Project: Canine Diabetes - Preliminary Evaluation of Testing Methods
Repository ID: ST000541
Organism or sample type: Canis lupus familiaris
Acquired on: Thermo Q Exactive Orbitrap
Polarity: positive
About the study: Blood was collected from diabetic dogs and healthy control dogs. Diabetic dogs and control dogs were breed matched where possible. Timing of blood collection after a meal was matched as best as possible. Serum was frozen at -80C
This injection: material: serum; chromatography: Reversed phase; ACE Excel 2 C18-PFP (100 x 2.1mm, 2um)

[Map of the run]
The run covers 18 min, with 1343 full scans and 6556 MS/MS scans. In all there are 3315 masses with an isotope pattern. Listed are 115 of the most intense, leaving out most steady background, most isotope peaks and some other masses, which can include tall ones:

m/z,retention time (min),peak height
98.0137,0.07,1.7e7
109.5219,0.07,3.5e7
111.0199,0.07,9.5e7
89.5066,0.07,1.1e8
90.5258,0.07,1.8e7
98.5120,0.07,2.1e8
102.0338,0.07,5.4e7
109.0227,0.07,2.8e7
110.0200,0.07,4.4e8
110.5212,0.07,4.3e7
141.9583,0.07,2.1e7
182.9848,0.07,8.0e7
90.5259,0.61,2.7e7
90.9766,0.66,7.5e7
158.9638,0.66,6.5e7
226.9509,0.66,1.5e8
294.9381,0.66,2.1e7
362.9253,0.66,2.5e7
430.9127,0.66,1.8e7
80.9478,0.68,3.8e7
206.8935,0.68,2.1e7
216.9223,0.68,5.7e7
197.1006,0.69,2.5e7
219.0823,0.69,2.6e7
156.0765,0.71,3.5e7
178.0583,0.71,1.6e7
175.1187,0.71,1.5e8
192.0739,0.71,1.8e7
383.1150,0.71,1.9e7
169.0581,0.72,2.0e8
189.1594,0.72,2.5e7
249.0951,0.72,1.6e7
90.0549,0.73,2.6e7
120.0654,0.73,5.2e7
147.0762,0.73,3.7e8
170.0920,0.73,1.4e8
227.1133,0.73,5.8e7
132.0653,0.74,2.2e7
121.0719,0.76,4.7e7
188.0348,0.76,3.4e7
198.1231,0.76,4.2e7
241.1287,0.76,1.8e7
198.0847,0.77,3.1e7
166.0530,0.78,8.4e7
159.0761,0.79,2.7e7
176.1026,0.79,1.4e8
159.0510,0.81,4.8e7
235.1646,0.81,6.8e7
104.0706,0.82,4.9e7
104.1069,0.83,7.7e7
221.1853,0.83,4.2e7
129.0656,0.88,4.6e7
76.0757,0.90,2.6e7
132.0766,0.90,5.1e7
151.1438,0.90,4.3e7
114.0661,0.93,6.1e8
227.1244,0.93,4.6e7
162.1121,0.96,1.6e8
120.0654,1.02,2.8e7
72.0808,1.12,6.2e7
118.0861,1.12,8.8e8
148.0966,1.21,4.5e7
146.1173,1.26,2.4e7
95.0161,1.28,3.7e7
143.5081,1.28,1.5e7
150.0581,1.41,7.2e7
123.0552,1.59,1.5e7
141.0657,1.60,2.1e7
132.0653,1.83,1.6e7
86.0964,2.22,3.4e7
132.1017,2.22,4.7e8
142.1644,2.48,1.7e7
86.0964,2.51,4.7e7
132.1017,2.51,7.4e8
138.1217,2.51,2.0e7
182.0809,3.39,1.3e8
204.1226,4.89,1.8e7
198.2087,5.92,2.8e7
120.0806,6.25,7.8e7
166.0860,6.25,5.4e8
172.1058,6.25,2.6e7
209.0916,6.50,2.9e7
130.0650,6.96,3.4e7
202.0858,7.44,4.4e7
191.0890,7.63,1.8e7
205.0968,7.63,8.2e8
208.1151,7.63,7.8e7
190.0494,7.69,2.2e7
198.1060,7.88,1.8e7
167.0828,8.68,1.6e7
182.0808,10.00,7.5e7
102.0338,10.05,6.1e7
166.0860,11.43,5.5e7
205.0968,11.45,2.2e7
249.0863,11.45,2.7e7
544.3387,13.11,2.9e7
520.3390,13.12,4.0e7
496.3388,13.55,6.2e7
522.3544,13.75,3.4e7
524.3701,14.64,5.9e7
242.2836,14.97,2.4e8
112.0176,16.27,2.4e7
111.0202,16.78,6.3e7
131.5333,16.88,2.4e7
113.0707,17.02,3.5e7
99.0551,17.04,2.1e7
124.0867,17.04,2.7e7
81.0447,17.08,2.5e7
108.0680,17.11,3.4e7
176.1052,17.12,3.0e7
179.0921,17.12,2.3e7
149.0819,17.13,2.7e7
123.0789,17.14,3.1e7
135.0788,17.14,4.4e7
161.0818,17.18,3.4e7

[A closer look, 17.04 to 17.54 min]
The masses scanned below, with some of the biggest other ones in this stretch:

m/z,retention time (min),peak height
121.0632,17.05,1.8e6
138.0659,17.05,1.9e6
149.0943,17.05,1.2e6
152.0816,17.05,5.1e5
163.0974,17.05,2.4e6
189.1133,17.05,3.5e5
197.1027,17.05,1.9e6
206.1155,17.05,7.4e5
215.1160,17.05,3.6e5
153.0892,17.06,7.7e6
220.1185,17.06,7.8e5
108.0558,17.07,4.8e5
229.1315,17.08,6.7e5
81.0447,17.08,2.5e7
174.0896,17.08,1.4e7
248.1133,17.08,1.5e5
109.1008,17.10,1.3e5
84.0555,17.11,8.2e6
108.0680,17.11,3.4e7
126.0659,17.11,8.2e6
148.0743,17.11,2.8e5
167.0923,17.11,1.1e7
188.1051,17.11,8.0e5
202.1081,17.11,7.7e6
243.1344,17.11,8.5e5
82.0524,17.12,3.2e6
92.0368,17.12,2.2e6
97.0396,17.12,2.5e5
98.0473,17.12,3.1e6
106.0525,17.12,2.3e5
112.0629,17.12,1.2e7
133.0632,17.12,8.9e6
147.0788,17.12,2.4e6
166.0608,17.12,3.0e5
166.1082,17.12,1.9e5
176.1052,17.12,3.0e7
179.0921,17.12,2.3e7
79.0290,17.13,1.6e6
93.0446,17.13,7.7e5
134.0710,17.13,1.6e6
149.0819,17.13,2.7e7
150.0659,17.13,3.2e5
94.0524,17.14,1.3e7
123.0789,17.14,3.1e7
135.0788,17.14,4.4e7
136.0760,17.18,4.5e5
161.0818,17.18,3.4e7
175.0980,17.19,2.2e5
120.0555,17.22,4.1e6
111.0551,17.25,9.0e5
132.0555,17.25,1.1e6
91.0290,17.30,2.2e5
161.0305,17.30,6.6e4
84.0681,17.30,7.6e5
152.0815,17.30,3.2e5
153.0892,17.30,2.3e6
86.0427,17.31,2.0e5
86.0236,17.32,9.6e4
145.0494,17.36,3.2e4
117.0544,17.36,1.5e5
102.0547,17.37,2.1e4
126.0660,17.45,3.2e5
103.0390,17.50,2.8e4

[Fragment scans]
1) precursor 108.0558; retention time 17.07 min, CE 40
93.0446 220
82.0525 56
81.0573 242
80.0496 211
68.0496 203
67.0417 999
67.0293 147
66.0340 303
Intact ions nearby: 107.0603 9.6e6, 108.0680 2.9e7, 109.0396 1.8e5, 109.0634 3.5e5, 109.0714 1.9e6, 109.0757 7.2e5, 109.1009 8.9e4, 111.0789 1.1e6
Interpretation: Likely formula C5H5N3 ([M+H]+, ion C5H6N3+). (p = 0.83) The spectrum may be mixed.
Fragment ions: 66.0340 C4H4N+ (CH2N2 lost); 67.0293 C3H3N2+ (C2H3N lost); 68.0496 C4H6N+ (CN2 lost)

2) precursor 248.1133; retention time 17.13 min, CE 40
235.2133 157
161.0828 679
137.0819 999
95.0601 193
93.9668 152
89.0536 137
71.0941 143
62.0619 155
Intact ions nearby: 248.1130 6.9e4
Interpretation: No confident match or formula.

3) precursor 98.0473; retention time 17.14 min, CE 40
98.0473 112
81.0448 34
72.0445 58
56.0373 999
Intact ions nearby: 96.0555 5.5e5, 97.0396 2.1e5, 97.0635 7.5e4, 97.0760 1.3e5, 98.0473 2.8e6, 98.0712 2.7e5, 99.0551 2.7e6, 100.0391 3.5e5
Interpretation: Mass differences fit C2H2O to 56.0373.

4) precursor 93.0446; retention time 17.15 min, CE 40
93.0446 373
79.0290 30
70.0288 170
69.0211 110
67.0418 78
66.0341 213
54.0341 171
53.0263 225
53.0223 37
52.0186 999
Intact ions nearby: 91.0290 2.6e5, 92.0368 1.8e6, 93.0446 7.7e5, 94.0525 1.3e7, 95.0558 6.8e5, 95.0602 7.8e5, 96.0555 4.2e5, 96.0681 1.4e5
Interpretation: The ion is C5H5N2+. (p = 0.98).
Fragment ions: 52.0186 C3H2N+ (C2H3N lost); 54.0341 C3H4N+ (C2HN lost); 66.0341 C4H4N+ (HCN lost); 93.0446 C5H5N2+ (precursor)

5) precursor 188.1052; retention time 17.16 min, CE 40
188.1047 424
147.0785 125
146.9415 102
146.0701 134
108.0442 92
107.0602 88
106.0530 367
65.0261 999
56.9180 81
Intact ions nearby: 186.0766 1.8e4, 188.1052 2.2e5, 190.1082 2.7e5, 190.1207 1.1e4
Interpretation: Not annotated.

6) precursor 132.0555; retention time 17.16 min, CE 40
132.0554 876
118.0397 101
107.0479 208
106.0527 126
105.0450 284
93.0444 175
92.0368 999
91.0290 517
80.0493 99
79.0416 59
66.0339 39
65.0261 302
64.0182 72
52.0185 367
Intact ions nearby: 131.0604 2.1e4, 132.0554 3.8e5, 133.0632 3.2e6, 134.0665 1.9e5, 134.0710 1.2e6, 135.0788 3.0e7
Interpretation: The ion is C7H6N3+. (p = 1.00).
Fragment ions: 52.0185 C3H2N+ (C4H4N2 lost); 64.0182 C4H2N+ (C3H4N2 lost); 65.0261 C4H3N+•; 91.0290 C5H3N2+ (C2H3N lost); 92.0368 C5H4N2+•; 93.0444 C5H5N2+ (C2HN lost); 105.0450 C6H5N2+ (HCN lost); 106.0527 C6H6N2+•; 107.0479 C5H5N3+•; 118.0397 C6H4N3+ (CH2 lost); 132.0554 C7H6N3+ (precursor)

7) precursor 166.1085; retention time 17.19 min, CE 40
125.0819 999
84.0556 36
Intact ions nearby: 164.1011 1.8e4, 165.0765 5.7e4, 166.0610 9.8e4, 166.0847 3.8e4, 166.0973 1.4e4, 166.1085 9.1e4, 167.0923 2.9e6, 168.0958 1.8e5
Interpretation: The ion is C7H12N5+. (p = 0.99).
Fragment ions: 125.0819 C5H9N4+ (C2H3N lost)

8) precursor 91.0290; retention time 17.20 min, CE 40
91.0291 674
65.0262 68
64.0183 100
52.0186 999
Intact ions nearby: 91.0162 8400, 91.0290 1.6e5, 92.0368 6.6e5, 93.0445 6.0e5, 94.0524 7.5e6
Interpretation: The ion is C5H3N2+. May be an in-source fragment. (p = 0.96).
Fragment ions: 52.0186 C3H2N+ (C2HN lost); 64.0183 C4H2N+ (HCN lost); 91.0291 C5H3N2+ (precursor)

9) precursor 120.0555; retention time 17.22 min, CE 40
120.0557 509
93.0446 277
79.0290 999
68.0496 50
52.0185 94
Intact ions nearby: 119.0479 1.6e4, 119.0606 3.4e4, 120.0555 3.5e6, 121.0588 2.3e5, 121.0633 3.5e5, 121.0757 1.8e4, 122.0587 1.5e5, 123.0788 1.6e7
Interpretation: The ion is C6H6N3+. (p = 1.00).
Fragment ions: 52.0185 C3H2N+ (C3H4N2 lost); 79.0290 C4H3N2+ (C2H3N lost); 93.0446 C5H5N2+ (HCN lost); 120.0557 C6H6N3+ (precursor)

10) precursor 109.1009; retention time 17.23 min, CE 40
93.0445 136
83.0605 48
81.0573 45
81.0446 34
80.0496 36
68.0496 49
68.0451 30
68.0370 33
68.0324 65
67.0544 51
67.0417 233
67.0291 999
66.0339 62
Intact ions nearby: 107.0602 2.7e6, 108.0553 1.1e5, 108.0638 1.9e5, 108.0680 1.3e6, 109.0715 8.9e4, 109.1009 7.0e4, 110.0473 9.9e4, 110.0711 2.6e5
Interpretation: The ion is C8H13+. This ion alone may not settle the call. Much of the strong signal is not assigned to this ion. The spectrum may be mixed.

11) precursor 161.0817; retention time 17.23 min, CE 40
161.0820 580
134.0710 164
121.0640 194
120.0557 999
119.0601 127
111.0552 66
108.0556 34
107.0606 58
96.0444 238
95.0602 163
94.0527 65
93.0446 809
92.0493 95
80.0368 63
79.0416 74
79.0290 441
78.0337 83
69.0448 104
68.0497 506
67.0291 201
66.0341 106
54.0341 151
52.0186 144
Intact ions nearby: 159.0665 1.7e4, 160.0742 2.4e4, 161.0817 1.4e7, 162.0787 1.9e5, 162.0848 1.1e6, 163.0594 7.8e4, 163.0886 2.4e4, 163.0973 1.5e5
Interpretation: The ion is C8H9N4+. (p = 1.00).
Fragment ions: 52.0186 C3H2N+; 54.0341 C3H4N+; 66.0341 C4H4N+ (C4H5N3 lost); 67.0291 C3H3N2+ (C5H6N2 lost); 68.0497 C4H6N+ (C4H3N3 lost); 69.0448 C3H5N2+ (C5H4N2 lost); 78.0337 C5H4N+ (C3H5N3 lost); 79.0290 C4H3N2+ (C4H6N2 lost); 92.0493 C6H6N+ (C2H3N3 lost); 93.0446 C5H5N2+ (C3H4N2 lost); 95.0602 C5H7N2+ (C3H2N2 lost); 107.0606 C6H7N2+ (C2H2N2 lost); 119.0601 C7H7N2+ (CH2N2 lost); 120.0557 C6H6N3+ (C2H3N lost); 121.0640 C6H7N3+•; 134.0710 C7H8N3+ (HCN lost); 161.0820 C8H9N4+ (precursor)

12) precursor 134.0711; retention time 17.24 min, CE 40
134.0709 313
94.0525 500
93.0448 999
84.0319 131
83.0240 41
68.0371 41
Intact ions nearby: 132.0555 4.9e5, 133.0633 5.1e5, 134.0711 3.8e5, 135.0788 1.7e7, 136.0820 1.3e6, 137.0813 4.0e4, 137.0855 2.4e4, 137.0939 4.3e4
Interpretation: Elutes with scan 11, which has this ion among its fragments, so it may be a piece broken off in the ion source. Going by this scan only: The ion is C7H8N3+. (p = 1.00).
Fragment ions: 93.0448 C5H5N2+ (C2H3N lost); 94.0525 C5H6N2+•; 134.0709 C7H8N3+ (precursor)

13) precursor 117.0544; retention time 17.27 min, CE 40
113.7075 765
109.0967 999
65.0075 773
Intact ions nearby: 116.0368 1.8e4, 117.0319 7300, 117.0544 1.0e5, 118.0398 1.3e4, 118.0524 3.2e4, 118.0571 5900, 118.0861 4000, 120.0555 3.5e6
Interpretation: The ion is C5H9O3+. A better scan would help confirm this. Much of the strong signal is not assigned to this ion.

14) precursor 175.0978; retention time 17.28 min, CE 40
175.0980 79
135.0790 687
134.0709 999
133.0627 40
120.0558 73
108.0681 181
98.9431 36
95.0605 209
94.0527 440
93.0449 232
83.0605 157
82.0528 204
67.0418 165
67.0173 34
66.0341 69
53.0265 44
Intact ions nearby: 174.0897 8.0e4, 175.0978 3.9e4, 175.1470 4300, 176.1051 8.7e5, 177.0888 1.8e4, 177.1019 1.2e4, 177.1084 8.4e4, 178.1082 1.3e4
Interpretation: Best ion formula, uncertain: C9H11N4+. (p = 0.83).
Fragment ions: 66.0341 C4H4N+; 83.0605 C4H7N2+ (C5H4N2 lost); 93.0449 C5H5N2+ (C4H6N2 lost); 94.0527 C5H6N2+•; 95.0605 C5H7N2+ (C4H4N2 lost); 108.0681 C6H8N2+•; 120.0558 C6H6N3+ (C3H5N lost); 134.0709 C7H8N3+ (C2H3N lost); 135.0790 C7H9N3+•; 175.0980 C9H11N4+ (precursor)

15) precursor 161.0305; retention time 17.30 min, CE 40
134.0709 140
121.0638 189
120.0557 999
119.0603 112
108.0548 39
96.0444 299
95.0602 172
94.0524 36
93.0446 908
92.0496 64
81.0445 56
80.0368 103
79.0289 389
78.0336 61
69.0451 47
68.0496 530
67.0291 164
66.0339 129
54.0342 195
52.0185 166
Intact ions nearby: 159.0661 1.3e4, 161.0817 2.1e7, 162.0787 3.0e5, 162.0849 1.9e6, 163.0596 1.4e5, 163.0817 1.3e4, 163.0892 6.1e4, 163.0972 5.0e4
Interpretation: Unknown. The spectrum may be mixed.

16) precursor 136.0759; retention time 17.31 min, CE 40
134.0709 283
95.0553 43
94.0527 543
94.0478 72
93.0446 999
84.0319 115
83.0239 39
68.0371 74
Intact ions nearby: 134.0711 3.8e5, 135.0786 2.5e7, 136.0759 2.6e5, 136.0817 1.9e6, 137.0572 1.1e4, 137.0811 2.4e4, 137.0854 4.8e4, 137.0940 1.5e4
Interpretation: Unknown. The spectrum may be mixed.

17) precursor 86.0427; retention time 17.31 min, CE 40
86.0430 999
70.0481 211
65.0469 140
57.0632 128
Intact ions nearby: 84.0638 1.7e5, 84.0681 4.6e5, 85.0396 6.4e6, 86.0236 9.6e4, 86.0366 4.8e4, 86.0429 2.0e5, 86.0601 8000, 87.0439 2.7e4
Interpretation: The ion is C3H5N2O+. What was isolated is the M+1 isotope of that ion.

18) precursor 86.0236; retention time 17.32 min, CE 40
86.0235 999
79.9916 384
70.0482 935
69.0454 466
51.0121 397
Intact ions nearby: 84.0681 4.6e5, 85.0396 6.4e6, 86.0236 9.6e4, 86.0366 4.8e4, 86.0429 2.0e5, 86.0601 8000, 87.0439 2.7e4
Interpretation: Best ion formula, uncertain: C3H4NO2+. The spectrum may be mixed.

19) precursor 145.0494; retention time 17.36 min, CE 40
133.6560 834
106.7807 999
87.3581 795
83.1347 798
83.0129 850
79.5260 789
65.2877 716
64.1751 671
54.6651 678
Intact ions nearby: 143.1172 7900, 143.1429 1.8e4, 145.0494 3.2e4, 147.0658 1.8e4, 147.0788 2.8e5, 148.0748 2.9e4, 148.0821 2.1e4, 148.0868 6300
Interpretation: The ion is C6H9O4+. A better scan would help confirm this. Much of the strong signal is not assigned to this ion.

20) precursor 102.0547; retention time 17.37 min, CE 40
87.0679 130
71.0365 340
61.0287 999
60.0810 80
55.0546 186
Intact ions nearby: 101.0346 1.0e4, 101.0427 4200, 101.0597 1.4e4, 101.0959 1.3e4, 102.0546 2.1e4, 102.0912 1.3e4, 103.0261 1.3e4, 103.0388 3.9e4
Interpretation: The ion is C4H8NO2+. (p = 0.99).
Fragment ions: 61.0287 C2H5O2+ (C2H3N lost)

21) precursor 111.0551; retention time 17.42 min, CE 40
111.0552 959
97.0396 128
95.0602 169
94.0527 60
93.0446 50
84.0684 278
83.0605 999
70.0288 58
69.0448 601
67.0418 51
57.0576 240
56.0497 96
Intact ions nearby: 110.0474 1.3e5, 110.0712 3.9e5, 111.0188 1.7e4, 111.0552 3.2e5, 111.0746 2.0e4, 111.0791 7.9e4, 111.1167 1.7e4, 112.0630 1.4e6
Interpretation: The ion is C5H7N2O+. (p = 1.00).
Fragment ions: 56.0497 C3H6N+ (C2HNO lost); 69.0448 C3H5N2+ (C2H2O lost); 70.0288 C3H4NO+ (C2H3N lost); 83.0605 C4H7N2+ (CO lost); 93.0446 C5H5N2+ (H2O lost); 97.0396 C4H5N2O+ (CH2 lost); 111.0552 C5H7N2O+ (precursor)
Chance of each structure: 0.08 1-methylpyrimidin-1-ium-5-ol, C[n+]1cncc(O)c1 as [M]+; 0.05 4-methyl-1H-pyrazin-4-ium-2-one, C[n+]1ccnc([O-])c1 as [M]+; 0.87 other

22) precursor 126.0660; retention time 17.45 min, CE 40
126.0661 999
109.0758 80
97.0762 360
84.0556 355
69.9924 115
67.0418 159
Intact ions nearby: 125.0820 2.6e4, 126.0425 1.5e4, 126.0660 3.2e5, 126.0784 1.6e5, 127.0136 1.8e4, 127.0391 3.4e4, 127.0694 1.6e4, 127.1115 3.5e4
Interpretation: Likely formula C5H7N3O ([M+H]+, ion C5H8N3O+).

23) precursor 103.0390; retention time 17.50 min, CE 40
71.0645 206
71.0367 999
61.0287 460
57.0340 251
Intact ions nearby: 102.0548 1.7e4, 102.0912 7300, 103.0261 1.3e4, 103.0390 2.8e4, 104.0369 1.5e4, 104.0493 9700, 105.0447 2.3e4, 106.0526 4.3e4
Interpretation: Best ion formula, uncertain: C4H7O3+. Much of the strong signal is not assigned to this ion.

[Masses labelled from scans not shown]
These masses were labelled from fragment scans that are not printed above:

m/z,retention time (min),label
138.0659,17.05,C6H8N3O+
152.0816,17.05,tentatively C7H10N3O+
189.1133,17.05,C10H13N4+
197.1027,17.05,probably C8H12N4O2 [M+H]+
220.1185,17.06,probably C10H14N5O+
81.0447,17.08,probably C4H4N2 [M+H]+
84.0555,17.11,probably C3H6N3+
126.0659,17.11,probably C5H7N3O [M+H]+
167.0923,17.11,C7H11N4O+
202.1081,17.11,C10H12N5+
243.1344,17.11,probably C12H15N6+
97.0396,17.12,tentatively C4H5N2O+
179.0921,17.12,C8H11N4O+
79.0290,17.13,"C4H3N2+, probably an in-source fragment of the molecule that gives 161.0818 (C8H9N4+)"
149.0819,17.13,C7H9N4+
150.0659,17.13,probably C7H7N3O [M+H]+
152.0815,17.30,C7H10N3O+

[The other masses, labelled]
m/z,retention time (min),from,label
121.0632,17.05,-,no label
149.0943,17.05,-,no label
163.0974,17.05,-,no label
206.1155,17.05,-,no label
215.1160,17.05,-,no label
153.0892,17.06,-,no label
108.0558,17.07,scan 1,probably C5H5N3 [M+H]+ (the spectrum may be mixed)
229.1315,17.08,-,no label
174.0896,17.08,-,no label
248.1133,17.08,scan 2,no label
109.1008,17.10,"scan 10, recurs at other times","probably C8H13+ (the spectrum may be mixed) (perhaps background, or a peak's tail)"
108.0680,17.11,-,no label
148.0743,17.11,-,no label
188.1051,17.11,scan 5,no label
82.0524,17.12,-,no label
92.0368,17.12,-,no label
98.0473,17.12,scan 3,no label
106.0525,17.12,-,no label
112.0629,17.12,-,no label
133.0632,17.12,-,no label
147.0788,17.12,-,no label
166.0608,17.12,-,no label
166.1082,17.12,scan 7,C7H12N5+
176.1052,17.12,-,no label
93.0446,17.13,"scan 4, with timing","C5H5N2+, probably an in-source fragment of the molecule that gives 161.0818 (C8H9N4+)"
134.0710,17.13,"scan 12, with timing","C7H8N3+, probably an in-source fragment of the molecule that gives 161.0818 (C8H9N4+)"
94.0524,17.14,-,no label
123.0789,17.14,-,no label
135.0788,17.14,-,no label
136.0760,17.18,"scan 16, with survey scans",probably an isotope peak of 135.0788
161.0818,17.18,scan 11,C8H9N4+
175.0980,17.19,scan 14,tentatively C9H11N4+
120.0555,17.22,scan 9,C6H6N3+
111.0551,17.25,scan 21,C5H7N2O+
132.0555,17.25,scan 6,C7H6N3+
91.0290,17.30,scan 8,probably C5H3N2+
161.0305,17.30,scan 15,no label
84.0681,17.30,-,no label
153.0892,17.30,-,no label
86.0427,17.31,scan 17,perhaps an isotope peak of C3H5N2O+
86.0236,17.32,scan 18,tentatively C3H4NO2+ (the spectrum may be mixed)
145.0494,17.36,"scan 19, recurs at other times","probably C6H9O4+ (the spectrum may be mixed) (perhaps background, or a peak's tail)"
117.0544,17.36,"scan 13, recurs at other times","probably C5H9O3+ (the spectrum may be mixed) (perhaps background, or a peak's tail)"
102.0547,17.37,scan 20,C4H8NO2+
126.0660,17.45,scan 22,probably C5H7N3O [M+H]+
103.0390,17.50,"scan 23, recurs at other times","tentatively C4H7O3+ (the spectrum may be mixed) (perhaps background, or a peak's tail)"